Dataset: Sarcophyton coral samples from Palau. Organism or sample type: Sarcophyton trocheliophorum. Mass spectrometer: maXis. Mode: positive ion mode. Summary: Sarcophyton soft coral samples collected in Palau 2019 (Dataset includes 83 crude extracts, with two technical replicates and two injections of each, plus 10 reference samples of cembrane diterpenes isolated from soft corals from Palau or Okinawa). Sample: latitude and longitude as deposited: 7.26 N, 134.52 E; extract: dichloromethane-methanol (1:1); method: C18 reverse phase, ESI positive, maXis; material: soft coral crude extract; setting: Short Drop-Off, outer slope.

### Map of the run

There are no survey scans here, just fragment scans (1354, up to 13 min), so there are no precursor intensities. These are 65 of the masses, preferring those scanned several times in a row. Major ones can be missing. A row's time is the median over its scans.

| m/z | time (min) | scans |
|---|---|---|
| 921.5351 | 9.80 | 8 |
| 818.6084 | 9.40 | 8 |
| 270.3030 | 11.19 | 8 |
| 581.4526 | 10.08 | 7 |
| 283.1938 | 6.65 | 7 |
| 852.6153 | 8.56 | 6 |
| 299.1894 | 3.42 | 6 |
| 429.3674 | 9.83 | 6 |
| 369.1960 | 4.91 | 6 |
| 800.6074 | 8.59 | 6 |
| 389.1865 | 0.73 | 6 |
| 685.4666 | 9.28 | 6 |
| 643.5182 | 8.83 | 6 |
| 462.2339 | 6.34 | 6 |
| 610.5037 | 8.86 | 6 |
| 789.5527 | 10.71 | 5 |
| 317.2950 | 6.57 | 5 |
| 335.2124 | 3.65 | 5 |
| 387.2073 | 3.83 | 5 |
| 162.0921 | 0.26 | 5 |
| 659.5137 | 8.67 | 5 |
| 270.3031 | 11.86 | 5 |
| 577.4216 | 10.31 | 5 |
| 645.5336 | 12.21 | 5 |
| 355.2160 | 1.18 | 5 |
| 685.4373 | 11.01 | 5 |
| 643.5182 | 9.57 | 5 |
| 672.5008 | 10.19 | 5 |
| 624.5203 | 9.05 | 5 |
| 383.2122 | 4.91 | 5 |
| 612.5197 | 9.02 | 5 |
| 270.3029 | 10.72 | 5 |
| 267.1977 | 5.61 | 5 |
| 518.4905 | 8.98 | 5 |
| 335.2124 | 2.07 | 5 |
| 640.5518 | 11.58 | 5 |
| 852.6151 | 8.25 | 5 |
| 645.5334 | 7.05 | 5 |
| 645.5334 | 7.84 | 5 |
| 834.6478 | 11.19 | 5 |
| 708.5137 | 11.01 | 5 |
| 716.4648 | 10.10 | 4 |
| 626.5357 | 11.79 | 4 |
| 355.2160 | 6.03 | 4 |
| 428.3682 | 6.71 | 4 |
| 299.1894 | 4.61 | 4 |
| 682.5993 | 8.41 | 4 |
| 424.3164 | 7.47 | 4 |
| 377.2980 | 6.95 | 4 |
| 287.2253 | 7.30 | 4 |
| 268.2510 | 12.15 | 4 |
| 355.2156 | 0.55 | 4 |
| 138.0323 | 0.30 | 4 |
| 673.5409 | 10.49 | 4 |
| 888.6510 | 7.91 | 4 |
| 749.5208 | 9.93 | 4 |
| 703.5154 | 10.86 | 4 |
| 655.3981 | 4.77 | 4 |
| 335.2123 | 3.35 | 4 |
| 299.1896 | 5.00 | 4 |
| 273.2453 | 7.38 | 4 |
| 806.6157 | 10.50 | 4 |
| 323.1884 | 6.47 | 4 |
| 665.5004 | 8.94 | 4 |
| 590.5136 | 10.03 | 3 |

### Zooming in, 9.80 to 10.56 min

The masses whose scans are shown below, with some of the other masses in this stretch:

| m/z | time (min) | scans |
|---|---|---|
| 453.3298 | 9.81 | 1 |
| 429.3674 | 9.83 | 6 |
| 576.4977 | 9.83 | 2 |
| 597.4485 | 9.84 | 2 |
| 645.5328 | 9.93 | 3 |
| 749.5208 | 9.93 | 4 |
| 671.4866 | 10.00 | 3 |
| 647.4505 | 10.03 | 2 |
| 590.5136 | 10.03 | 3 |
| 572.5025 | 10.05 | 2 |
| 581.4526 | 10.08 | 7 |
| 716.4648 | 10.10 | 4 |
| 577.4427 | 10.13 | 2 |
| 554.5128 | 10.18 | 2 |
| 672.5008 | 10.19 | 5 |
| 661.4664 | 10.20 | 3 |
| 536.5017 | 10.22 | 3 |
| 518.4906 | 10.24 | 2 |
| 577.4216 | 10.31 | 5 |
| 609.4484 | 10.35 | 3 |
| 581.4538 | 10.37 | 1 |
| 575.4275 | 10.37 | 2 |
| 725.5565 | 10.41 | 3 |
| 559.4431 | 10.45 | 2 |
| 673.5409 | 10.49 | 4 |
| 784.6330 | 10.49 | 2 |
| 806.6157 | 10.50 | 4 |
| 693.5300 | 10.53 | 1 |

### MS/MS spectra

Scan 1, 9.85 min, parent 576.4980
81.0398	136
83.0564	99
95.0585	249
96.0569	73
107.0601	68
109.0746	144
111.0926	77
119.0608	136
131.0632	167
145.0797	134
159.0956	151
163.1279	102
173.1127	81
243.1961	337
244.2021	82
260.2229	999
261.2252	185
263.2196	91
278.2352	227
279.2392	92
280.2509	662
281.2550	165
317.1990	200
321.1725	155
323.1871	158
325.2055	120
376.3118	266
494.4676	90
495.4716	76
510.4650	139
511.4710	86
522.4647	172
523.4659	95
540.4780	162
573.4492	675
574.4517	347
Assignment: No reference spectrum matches. No confident formula. Neutral losses: 3 H2O to 522.4647. Low-mass fragments fit 119.0608 C7H7N2+, 107.0601 C6H7N2+.

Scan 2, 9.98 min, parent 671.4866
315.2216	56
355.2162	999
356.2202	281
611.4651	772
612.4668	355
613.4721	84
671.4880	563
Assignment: Ion formula probably C39H68NaO7+.

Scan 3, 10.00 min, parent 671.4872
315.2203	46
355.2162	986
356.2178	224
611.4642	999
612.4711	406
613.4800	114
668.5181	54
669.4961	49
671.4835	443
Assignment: [M+Na]+ of C39H68O7; a weak lead is Uvaricin, CCCCCCCCCCC(OC(C)=O)C1CCC(C2CCC(C(O)CCCCCCCCCCCCC3=CC(C)OC3=O)O2)O1 or something close to it. Confidence 0.64.

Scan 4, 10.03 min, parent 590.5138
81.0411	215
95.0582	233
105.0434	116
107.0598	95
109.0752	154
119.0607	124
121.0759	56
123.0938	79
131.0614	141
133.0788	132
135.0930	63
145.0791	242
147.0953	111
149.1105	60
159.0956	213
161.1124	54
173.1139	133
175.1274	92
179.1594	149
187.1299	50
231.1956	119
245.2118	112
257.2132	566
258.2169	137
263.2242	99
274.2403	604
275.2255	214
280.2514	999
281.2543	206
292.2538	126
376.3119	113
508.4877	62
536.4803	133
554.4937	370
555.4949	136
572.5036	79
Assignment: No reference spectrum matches. No confident formula. Neutral losses: 3 H2O to 536.4803. Low-mass fragments fit 119.0607 C7H7N2+.

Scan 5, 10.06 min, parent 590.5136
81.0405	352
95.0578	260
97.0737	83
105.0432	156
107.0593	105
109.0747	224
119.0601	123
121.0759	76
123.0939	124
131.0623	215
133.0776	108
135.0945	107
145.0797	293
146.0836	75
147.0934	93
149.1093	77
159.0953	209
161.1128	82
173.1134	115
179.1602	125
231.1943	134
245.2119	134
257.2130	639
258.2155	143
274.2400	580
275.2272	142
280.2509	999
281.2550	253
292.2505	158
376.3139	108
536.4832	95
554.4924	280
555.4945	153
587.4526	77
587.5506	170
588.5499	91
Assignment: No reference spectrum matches. No confident formula. Neutral losses: 2 H2O to 554.4924. Low-mass fragments fit 119.0601 C7H7N2+.

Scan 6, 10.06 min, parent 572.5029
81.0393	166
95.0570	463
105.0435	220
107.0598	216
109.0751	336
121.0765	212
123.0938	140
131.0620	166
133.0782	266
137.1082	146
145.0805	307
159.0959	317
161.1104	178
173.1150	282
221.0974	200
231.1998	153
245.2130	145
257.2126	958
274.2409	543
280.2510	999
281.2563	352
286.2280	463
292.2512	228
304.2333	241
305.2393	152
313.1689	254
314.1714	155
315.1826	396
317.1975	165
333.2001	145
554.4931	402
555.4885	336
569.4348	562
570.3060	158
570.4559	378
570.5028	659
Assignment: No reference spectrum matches. No confident formula. Low-mass fragments fit 107.0598 C6H7N2+.

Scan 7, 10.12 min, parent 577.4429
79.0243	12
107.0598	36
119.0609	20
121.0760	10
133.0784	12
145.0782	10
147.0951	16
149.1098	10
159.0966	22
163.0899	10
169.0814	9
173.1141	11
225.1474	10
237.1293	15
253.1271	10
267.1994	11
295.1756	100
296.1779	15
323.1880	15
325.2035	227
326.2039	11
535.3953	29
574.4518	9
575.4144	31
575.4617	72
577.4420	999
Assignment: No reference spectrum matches. No confident formula. Neutral losses: C3H6 to 535.3953. Low-mass fragments fit 119.0609 C7H7N2+.

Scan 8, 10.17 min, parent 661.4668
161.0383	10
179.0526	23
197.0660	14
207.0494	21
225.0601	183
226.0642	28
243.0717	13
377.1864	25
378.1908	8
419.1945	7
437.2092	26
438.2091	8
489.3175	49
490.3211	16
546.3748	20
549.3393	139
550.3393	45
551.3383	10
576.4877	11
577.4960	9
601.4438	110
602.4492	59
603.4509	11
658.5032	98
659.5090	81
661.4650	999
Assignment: Ion formula probably C37H66NaO8+. Confidence 0.59.

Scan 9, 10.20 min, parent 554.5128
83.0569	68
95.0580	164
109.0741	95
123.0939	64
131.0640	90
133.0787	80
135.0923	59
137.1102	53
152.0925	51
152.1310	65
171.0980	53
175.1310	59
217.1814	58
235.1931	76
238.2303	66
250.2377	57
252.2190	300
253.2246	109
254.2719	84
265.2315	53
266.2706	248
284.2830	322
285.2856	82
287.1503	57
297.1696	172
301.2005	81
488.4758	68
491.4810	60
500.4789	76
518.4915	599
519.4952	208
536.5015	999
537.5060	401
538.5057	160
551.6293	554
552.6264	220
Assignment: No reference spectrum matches. No confident formula. Neutral losses: H2O to 536.5015, 2 H2O to 518.4915.

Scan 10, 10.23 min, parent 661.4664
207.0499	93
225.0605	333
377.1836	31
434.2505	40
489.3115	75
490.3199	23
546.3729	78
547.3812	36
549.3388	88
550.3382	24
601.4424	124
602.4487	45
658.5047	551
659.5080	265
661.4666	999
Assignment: Ion formula probably C37H66NaO8+.

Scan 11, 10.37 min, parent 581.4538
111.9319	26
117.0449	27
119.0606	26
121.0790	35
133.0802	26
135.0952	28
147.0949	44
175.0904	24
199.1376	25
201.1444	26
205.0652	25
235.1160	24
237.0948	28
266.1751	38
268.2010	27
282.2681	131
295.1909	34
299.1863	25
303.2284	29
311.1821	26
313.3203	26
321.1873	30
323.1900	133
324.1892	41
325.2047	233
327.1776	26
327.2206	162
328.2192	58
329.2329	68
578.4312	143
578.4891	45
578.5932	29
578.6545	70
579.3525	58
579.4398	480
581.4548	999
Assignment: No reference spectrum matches. No confident formula. Low-mass fragments fit 119.0606 C7H7N2+, 117.0449 C7H5N2+.

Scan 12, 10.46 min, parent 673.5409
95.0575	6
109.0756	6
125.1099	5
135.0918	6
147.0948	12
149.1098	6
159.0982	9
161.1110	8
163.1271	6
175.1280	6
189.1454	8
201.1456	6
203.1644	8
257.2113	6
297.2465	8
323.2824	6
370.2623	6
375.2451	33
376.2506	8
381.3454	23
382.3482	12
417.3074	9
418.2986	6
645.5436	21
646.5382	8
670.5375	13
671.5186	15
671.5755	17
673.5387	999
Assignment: Ion formula probably C42H73O6+. A better scan would help confirm this.

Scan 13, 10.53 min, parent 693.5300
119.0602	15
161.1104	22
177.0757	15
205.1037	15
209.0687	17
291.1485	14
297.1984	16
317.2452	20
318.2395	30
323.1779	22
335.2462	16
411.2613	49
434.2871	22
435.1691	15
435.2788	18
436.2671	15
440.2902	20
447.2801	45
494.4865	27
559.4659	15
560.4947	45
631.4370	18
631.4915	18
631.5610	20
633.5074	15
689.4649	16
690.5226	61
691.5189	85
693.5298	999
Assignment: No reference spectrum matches. No confident formula. Neutral losses: C2H4O2 to 633.5074. Low-mass fragments fit 119.0602 C7H7N2+.

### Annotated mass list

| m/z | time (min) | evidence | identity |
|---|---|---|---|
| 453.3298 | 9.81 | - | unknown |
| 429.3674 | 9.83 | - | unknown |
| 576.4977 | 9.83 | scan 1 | unknown |
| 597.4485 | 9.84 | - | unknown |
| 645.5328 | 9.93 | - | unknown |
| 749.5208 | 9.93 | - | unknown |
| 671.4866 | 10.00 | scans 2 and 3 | tentatively Uvaricin or an isomer, C39H68O7 [M+Na]+ |
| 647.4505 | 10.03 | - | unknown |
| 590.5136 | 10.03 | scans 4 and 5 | unknown |
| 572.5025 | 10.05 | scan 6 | unknown |
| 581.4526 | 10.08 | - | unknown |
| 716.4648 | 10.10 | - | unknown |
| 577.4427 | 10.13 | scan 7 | unknown |
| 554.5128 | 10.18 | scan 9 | unknown |
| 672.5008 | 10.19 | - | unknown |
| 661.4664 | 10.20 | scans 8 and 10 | tentatively C37H66NaO8+ |
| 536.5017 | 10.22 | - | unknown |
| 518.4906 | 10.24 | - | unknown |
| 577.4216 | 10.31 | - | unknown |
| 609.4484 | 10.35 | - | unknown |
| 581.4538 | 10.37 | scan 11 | unknown |
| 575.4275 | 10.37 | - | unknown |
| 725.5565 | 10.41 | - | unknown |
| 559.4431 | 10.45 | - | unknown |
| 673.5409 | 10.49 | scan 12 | tentatively C42H73O6+ |
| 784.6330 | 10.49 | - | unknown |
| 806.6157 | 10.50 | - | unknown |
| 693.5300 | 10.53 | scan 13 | unknown |